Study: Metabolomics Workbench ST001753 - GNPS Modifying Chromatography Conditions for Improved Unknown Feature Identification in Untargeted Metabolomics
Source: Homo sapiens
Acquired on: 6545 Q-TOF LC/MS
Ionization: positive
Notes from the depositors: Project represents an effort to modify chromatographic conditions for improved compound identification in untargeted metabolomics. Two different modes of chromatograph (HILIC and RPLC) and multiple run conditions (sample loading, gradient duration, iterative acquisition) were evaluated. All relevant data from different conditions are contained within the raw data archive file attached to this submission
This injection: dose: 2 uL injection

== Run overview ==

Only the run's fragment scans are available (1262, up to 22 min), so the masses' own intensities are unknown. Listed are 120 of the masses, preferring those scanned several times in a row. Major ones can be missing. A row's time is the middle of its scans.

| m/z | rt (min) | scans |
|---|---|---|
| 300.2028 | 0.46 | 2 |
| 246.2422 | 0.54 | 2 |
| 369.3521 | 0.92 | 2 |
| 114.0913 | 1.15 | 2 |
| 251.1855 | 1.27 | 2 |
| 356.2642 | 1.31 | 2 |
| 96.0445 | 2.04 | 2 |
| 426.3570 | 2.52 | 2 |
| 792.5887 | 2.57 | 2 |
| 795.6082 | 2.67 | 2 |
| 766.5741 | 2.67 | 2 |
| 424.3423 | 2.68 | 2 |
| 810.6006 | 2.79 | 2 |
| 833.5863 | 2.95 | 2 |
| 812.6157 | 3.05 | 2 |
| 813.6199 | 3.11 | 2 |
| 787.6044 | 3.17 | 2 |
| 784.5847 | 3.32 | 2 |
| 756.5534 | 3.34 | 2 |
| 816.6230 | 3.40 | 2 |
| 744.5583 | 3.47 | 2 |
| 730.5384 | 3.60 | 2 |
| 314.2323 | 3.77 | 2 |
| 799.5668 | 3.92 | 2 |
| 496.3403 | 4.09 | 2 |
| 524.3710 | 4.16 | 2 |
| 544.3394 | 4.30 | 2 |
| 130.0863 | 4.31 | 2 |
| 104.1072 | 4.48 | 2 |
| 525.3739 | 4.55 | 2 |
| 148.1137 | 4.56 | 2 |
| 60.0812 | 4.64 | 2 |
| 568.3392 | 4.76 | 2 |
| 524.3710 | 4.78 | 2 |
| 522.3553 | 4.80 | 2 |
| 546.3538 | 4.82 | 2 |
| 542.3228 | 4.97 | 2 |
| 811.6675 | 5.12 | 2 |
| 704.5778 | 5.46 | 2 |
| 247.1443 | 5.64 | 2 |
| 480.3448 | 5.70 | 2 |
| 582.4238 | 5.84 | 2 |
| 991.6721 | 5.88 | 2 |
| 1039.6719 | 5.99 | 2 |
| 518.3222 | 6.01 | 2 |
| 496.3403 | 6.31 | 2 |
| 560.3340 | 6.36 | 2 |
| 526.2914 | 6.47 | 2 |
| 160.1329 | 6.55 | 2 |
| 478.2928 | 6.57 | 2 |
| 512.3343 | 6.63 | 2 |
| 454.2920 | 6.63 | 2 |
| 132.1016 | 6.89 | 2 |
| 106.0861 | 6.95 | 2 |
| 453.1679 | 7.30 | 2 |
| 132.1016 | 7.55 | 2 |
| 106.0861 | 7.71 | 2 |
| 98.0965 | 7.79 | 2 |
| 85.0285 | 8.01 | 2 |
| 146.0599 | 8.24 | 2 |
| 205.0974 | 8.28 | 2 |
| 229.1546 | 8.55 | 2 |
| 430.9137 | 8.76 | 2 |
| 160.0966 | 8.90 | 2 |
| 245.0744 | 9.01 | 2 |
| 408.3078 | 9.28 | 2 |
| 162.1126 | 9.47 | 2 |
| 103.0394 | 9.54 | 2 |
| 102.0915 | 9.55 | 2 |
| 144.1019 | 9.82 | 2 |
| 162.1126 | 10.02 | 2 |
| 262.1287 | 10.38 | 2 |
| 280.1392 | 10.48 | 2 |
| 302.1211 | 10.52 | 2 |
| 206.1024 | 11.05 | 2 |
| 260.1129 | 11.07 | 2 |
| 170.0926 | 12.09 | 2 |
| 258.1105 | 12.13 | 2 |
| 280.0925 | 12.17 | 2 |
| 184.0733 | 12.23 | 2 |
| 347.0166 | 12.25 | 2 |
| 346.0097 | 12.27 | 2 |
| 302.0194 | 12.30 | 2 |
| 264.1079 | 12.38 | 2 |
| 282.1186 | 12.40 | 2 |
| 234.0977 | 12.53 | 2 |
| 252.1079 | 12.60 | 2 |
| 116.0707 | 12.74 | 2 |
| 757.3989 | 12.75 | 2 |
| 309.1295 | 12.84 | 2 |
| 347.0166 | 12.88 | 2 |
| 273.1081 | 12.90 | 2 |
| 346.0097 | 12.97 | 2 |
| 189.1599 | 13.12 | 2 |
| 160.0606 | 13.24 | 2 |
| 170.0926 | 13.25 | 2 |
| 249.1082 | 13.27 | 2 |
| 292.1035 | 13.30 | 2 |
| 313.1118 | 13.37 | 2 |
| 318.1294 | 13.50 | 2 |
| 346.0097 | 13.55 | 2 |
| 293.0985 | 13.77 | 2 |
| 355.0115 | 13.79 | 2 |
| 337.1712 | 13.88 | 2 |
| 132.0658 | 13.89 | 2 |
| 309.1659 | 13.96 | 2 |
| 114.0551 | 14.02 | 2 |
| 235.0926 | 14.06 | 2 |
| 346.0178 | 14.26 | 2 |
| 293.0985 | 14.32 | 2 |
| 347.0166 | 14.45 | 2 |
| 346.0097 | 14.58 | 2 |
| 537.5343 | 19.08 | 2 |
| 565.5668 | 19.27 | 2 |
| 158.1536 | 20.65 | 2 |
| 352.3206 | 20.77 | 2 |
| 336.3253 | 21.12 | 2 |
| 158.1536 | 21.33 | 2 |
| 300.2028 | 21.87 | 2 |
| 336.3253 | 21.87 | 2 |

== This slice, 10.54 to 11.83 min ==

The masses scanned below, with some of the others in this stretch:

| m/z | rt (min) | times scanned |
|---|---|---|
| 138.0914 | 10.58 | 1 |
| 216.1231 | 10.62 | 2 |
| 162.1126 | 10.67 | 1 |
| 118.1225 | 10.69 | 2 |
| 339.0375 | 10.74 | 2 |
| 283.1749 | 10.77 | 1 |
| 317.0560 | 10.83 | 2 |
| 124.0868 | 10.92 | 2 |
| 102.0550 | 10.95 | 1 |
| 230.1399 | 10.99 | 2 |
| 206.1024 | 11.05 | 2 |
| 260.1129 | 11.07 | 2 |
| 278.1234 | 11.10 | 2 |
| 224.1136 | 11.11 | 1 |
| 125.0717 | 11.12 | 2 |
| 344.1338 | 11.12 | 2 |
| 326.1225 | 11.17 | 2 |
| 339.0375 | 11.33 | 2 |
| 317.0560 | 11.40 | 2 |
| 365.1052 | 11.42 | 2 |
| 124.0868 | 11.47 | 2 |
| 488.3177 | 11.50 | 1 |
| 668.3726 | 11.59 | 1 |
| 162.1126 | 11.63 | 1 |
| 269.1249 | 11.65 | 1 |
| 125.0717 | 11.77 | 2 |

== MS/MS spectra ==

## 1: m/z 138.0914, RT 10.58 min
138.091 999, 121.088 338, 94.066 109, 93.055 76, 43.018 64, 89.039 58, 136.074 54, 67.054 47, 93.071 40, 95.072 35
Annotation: Ion C8H12NO+, likely [M+H]+ of C8H11NO; structure open. (p = 0.70).
Possible structures for C8H12NO [M]+ (probability): 1-hydroxy-3,4,5-trimethylpyridin-1-ium, Cc1c[n+](O)cc(C)c1C 0.09; 1-hydroxy-2,4,5-trimethylpyridin-1-ium, Cc1cc(C)[n+](O)cc1C 0.06; 1-hydroxy-2,4,6-trimethylpyridin-1-ium, Cc1cc(C)[n+](O)c(C)c1 0.06; 1-hydroxy-2,3,4-trimethylpyridin-1-ium, Cc1cc[n+](O)c(C)c1C 0.05; something else 0.74
Peaks: 43.018 C2H3O+; 67.054 C5H7+; 89.039 C7H5+; 93.071 C7H9+; 94.066 C6H8N+; 121.088 C8H11N+•; 138.091 C8H12NO+ (precursor)

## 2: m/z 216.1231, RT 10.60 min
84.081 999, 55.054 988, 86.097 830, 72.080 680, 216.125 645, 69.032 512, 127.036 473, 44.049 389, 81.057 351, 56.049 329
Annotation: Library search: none. Tentative formulas, best first: C10H18NO4+, score 0.54. Under C10H18NO4+: peaks explained: 86.097 C5H12N+, 84.081 C5H10N+, 72.080 C4H10N+, 56.049 C3H6N+, 55.054 C4H7+, 44.049 C2H6N+. Mass differences fit C5H8O4 to 84.081.

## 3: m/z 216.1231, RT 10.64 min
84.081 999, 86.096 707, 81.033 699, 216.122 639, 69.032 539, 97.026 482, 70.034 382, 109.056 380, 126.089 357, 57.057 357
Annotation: The ion is C10H18NO4+. (p = 0.92).
Peaks: 81.033 C5H5O+; 84.081 C5H10N+; 86.096 C5H12N+; 216.122 C10H18NO4+ (precursor)

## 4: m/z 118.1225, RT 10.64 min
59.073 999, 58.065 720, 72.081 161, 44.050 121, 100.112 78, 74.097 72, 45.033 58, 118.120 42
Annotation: Likely N,N-Diethylethanolamine, CCN(CC)CCO (C6H15NO, [M+H]+). (p = 0.80).
Possible structures for C6H15NO [M+H]+ (probability): N,N-Diethylethanolamine, CCN(CC)CCO 0.80; something else 0.20
Peaks: 44.050 C2H6N+; 45.033 C2H5O+; 58.065 C3H8N+; 72.081 C4H10N+; 74.097 C4H12N+; 100.112 C6H14N+

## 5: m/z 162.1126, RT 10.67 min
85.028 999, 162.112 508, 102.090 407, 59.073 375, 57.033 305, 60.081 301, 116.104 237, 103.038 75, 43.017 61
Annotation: The ion is C7H16NO3+. (p = 1.00).
Peaks: 43.017 C2H3O+; 57.033 C3H5O+; 60.081 C3H10N+; 85.028 C4H5O2+; 103.038 C4H7O3+; 162.112 C7H16NO3+ (precursor)

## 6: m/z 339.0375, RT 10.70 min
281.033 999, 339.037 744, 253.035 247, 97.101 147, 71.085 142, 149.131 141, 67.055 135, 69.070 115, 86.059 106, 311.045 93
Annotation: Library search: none. No formula scored well. Fragments with one fitting formula: 97.101 C7H13+, 71.085 C5H11+, 69.070 C5H9+.

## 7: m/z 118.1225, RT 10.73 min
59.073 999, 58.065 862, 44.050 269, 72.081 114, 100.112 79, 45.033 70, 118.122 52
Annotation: The ion is C6H16NO+. (p = 1.00).
Peaks: 44.050 C2H6N+; 45.033 C2H5O+; 58.065 C3H8N+; 72.081 C4H10N+; 100.112 C6H14N+; 118.122 C6H16NO+ (precursor)

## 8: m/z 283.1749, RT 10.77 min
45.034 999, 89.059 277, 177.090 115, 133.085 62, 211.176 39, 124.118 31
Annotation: [M+H]+ of C12H26O7: Hexaethylene glycol, OCCOCCOCCOCCOCCOCCO, or an isomer much like it. (p = 0.95). Class: Organooxygen compounds.
Possible structures for C12H26O7 [M+H]+ (probability): Hexaethylene glycol, OCCOCCOCCOCCOCCOCCO 0.48; something else 0.52
Peaks: 45.034 C2H5O+; 89.059 C4H9O2+

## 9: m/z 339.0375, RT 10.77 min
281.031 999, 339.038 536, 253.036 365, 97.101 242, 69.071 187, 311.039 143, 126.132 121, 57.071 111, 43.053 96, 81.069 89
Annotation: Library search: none. Tentative formulas, best first: C14H12ClN2O6+, score 0.10. Fragments with one fitting formula: 97.101 C7H13+, 81.069 C6H9+.

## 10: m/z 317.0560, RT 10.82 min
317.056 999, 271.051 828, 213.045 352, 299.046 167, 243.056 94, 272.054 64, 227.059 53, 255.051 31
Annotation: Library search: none. Tentative formulas, best first: C13H14N2NaO4S+, score 0.15. Mass differences fit H2O to 299.046, CH2O2 to 271.051, C2H2O3 to 243.056.

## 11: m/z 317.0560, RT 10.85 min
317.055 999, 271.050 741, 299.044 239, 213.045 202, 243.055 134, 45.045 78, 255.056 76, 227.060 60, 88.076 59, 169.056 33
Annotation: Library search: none. No formula scored well. Mass differences fit CH2O2 to 271.050, C2H2O3 to 243.055. Fragments with one fitting formula: 88.076 C4H10NO+.

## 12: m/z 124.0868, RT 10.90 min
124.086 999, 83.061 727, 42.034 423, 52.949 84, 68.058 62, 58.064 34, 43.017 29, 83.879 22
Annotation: The ion is C6H10N3+. (p = 1.00).
Peaks: 42.034 C2H4N+; 58.064 C3H8N+; 83.061 C4H7N2+; 124.086 C6H10N3+ (precursor)

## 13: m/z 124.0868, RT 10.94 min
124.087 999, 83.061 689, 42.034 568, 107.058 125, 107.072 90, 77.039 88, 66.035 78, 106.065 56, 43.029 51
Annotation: The ion is C6H10N3+. (p = 1.00).
Peaks: 42.034 C2H4N+; 83.061 C4H7N2+; 124.087 C6H10N3+ (precursor)

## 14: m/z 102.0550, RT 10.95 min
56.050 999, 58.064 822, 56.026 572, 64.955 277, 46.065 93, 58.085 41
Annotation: Ion C4H8NO2+, likely [M+H]+ of C4H7NO2; structure open. (p = 0.95).
Possible structures for C4H7NO2 [M+H]+ (probability): Homoserine lactone, NC1CCOC1=O 0.15; 3-amino-4-methyloxetan-2-one, CC1OC(=O)C1N 0.04; something else 0.81
Peaks: 46.065 C2H8N+; 56.050 C3H6N+; 58.064 C3H8N+

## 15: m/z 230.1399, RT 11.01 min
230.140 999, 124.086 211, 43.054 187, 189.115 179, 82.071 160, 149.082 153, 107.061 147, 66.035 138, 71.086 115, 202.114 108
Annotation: Best ion formula, uncertain: C12H16N5+. The call may need more than this one scan. (p = 0.72).
Peaks: 43.054 C3H7+; 66.035 C4H4N+; 71.086 C5H11+; 107.061 C6H7N2+; 149.082 C7H9N4+; 230.140 C12H16N5+ (precursor)

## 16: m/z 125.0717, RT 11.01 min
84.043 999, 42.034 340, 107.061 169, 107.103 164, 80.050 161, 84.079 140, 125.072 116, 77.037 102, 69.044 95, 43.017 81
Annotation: Best ion formula, uncertain: C6H9N2O+. The call may need more than this one scan. (p = 0.51).
Peaks: 42.034 C2H4N+; 43.017 C2H3O+; 69.044 C3H5N2+; 84.043 C4H6NO+; 107.061 C6H7N2+; 125.072 C6H9N2O+ (precursor)

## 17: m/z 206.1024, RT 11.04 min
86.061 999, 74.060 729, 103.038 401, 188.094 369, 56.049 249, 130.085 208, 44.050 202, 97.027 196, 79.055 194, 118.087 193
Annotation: The ion is C8H16NO5+. (p = 0.99).
Peaks: 44.050 C2H6N+; 56.049 C3H6N+; 74.060 C3H8NO+; 79.055 C6H7+; 86.061 C4H8NO+; 97.027 C5H5O2+; 103.038 C4H7O3+; 118.087 C5H12NO2+

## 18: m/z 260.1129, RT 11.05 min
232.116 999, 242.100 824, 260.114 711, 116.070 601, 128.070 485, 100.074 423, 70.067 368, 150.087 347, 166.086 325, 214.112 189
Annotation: The ion is C11H18NO6+. This ion alone may not settle the call.

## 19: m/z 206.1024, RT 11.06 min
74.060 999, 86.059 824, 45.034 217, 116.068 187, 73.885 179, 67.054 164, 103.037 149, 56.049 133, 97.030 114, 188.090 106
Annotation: The ion is C8H16NO5+. (p = 0.99).
Peaks: 45.034 C2H5O+; 56.049 C3H6N+; 67.054 C5H7+; 74.060 C3H8NO+; 86.059 C4H8NO+

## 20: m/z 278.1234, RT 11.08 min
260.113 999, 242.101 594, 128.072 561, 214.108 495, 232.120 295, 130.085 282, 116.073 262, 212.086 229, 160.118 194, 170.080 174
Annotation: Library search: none. No formula scored well. Mass differences fit H2O to 260.113, 2 H2O to 242.101, CH2O2 + H2O to 214.108.

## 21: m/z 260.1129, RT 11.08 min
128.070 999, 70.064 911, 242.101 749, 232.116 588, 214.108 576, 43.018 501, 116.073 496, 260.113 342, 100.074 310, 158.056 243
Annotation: The ion is C11H18NO6+. This ion alone may not settle the call. (p = 0.97).
Peaks: 43.018 C2H3O+; 70.064 C4H8N+; 128.070 C6H10NO2+; 214.108 C10H16NO4+; 260.113 C11H18NO6+ (precursor)

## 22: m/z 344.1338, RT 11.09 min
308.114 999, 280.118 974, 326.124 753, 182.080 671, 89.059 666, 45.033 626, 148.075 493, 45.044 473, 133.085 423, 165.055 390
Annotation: The ion is C15H22NO8+. (p = 0.92).
Possible structures for C15H21NO8 [M+H]+ (probability): N-(1-deoxy-fructopyranos-1-yl)-tyrosine betaine, O=C(O)C(Cc1ccc(O)cc1)NCC1(O)OCC(O)C(O)C1O 0.08; O=C(O)C(Cc1ccc(O)cc1)NCC(=O)C(O)C(O)C(O)CO 0.05; something else 0.87
Peaks: 45.033 C2H5O+; 89.059 C4H9O2+; 133.085 C6H13O3+; 148.075 C9H10NO+; 165.055 C9H9O3+; 280.118 C14H18NO5+; 308.114 C15H18NO6+; 326.124 C15H20NO7+

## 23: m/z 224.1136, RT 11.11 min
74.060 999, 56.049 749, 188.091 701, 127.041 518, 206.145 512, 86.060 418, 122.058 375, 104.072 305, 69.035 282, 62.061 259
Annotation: Best ion formula, uncertain: C8H18NO6+. A better scan would help confirm this. (p = 0.85).
Peaks: 56.049 C3H6N+; 74.060 C3H8NO+; 86.060 C4H8NO+; 188.091 C8H14NO4+

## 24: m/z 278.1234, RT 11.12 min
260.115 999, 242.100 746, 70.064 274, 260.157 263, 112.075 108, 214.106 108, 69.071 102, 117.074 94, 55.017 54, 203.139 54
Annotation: The ion is C11H20NO7+. A better scan would help confirm this.

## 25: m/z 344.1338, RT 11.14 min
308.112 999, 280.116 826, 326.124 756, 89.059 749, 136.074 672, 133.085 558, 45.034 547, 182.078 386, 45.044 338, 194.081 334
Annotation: The ion is C15H22NO8+. A better scan would help confirm this. (p = 0.90).
Possible structures for C15H21NO8 [M+H]+ (probability): N-(1-deoxy-fructopyranos-1-yl)-tyrosine betaine, O=C(O)C(Cc1ccc(O)cc1)NCC1(O)OCC(O)C(O)C1O 0.06; O=C(O)C(Cc1ccc(O)cc1)NCC(=O)C(O)C(O)C(O)CO 0.04; something else 0.90
Peaks: 45.034 C2H5O+; 89.059 C4H9O2+; 194.081 C10H12NO3+; 280.116 C14H18NO5+; 308.112 C15H18NO6+; 326.124 C15H20NO7+

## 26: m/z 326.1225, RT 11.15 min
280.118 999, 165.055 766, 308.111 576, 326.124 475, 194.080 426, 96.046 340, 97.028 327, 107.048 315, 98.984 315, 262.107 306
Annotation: [M+H-H2O]+ of C15H21NO8; a weak lead is N-Fructosyl tyrosine, O=C(O)C(Cc1ccc(O)cc1)NCC1(O)OC(CO)C(O)C1O or something close to it. (p = 0.67). Class: Carboxylic acids and derivatives.
Possible structures for C15H21NO8 [M+H-H2O]+ (probability): N-Fructosyl tyrosine, O=C(O)C(Cc1ccc(O)cc1)NCC1(O)OC(CO)C(O)C1O 0.23; N-(1-deoxy-fructopyranos-1-yl)-tyrosine betaine, O=C(O)C(Cc1ccc(O)cc1)NCC1(O)OCC(O)C(O)C1O 0.12; O=C(O)C(Cc1ccc(O)cc1)NCC(=O)C(O)C(O)C(O)CO 0.08; O=C(O)C(Cc1ccc(O)cc1)NC1(CO)OC(CO)C(O)C1O 0.07; something else 0.50
Peaks: 97.028 C5H5O2+; 107.048 C7H7O+; 165.055 C9H9O3+; 194.080 C10H12NO3+; 262.107 C14H16NO4+; 280.118 C14H18NO5+; 326.124 C15H20NO7+ (precursor)

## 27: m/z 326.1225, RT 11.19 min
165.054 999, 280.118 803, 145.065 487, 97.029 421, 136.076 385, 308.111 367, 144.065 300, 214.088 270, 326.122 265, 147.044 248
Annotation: [M+H-H2O]+ of C15H21NO8; a weak lead is N-Fructosyl tyrosine, O=C(O)C(Cc1ccc(O)cc1)NCC1(O)OC(CO)C(O)C1O or something close to it. (p = 0.67).
Possible structures for C15H21NO8 [M+H-H2O]+ (probability): N-Fructosyl tyrosine, O=C(O)C(Cc1ccc(O)cc1)NCC1(O)OC(CO)C(O)C1O 0.23; N-(1-deoxy-fructopyranos-1-yl)-tyrosine betaine, O=C(O)C(Cc1ccc(O)cc1)NCC1(O)OCC(O)C(O)C1O 0.12; O=C(O)C(Cc1ccc(O)cc1)NCC(=O)C(O)C(O)C(O)CO 0.08; O=C(O)C(Cc1ccc(O)cc1)NC1(CO)OC(CO)C(O)C1O 0.07; something else 0.50
Peaks: 97.029 C5H5O2+; 136.076 C8H10NO+; 144.065 C6H10NO3+; 145.065 C10H9O+; 147.044 C9H7O2+; 165.054 C9H9O3+; 280.118 C14H18NO5+; 326.122 C15H20NO7+ (precursor)

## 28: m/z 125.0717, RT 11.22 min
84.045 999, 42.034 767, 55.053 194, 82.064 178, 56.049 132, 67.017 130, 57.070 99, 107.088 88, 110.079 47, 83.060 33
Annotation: The ion is C6H9N2O+. (p = 0.91).
Peaks: 42.034 C2H4N+; 55.053 C4H7+; 56.049 C3H6N+; 57.070 C4H9+; 67.017 C4H3O+; 84.045 C4H6NO+

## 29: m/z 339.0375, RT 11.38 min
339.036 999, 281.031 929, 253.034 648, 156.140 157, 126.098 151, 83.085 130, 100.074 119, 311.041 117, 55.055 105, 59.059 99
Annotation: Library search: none. No formula scored well. Fragments with one fitting formula: 83.085 C6H11+, 55.055 C4H7+.

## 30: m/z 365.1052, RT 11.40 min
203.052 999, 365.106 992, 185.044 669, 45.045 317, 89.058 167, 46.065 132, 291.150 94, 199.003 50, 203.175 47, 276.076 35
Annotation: Ion C12H22NaO11+, likely [M+Na]+ of C12H22O11; structure open. (p = 0.79).
Peaks: 185.044 C8H9O5+; 203.052 C6H12NaO6+; 365.106 C12H22NaO11+ (precursor)

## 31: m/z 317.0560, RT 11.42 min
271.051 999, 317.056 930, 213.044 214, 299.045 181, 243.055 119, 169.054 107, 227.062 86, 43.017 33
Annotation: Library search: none. Tentative formulas, best first: C13H14N2NaO4S+, score 0.17. Mass differences fit H2O to 299.045, CH2O2 to 271.051, C2H2O3 to 243.055.

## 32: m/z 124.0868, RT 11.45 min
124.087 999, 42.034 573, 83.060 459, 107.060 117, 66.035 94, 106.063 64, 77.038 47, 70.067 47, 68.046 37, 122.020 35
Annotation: The ion is C6H10N3+. (p = 1.00).
Peaks: 42.034 C2H4N+; 83.060 C4H7N2+; 107.060 C6H7N2+; 124.087 C6H10N3+ (precursor)

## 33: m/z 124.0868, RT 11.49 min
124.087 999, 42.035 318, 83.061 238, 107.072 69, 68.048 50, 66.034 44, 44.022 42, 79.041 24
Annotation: The ion is C6H10N3+. (p = 0.98).
Peaks: 42.035 C2H4N+; 66.034 C4H4N+; 83.061 C4H7N2+; 124.087 C6H10N3+ (precursor)

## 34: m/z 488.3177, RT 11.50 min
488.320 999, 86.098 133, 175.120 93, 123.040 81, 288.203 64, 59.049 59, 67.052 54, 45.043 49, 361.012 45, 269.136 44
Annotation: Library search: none. No formula scored well. Fragments with one fitting formula: 59.049 C3H7O+.

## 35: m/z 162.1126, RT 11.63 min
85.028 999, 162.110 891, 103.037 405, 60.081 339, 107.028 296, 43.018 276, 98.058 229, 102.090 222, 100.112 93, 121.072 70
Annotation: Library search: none. No formula scored well. Fragments with one fitting formula: 100.112 C6H14N+, 60.081 C3H10N+, 43.018 C2H3O+.

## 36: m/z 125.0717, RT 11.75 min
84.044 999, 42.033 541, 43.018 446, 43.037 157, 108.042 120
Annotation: The ion is C6H9N2O+. (p = 0.91).
Peaks: 42.033 C2H4N+; 43.018 C2H3O+; 84.044 C4H6NO+

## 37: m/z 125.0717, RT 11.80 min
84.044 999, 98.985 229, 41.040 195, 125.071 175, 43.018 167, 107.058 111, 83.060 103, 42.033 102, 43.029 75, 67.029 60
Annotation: The ion is C6H9N2O+. (p = 0.91).
Peaks: 42.033 C2H4N+; 43.018 C2H3O+; 67.029 C3H3N2+; 83.060 C4H7N2+; 84.044 C4H6NO+; 125.071 C6H9N2O+ (precursor)

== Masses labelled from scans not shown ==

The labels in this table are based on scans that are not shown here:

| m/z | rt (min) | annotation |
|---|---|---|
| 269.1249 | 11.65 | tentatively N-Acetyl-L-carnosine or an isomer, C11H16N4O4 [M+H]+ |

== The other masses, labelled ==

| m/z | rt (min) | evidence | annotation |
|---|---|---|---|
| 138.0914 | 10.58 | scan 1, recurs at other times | probably C8H11NO [M+H]+ (perhaps background, or a peak's tail) |
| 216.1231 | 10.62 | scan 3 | C10H18NO4+ |
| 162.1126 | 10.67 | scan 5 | C7H16NO3+ |
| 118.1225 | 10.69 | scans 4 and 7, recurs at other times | likely N,N-Diethylethanolamine, C6H15NO [M+H]+, usually a lab contaminant (perhaps background, or a peak's tail) |
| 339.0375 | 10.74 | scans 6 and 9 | no label |
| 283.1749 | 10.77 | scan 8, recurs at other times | Hexaethylene glycol or an isomer, C12H26O7 [M+H]+, usually a lab contaminant (perhaps background, or a peak's tail) |
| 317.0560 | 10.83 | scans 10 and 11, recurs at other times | no label (perhaps background, or a peak's tail) |
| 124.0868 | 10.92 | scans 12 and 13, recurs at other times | C6H10N3+ (perhaps background, or a peak's tail) |
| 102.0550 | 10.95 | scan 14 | probably C4H7NO2 [M+H]+ |
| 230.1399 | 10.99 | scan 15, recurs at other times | tentatively C12H16N5+ (perhaps background, or a peak's tail) |
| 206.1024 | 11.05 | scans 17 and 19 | C8H16NO5+ |
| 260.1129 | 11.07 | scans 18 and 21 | probably C11H18NO6+ |
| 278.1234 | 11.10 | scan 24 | probably C11H20NO7+ |
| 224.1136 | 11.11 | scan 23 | tentatively C8H18NO6+ |
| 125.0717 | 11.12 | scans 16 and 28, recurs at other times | tentatively C6H9N2O+ (perhaps background, or a peak's tail) |
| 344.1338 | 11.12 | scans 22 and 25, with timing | probably [M+H]+ of the molecule that gives 326.1225 (tentatively N-Fructosyl tyrosine or an isomer) |
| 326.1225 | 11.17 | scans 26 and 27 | tentatively N-Fructosyl tyrosine or an isomer, C15H21NO8 [M+H-H2O]+ |
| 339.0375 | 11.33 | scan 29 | no label |
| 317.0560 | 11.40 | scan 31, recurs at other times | no label (perhaps background, or a peak's tail) |
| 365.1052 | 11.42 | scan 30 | probably C12H22O11 [M+Na]+ |
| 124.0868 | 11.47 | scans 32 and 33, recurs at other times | C6H10N3+ (perhaps background, or a peak's tail) |
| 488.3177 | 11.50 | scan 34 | no label |
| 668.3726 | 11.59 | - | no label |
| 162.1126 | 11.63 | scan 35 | no label |
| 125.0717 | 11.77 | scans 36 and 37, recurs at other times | C6H9N2O+ (perhaps background, or a peak's tail) |

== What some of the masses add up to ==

- At 11.17 min, 2 masses probably come from one molecule, tentatively N-Fructosyl tyrosine or an isomer (C15H21NO8): 326.1225 [M+H-H2O]+ and 344.1338 [M+H]+.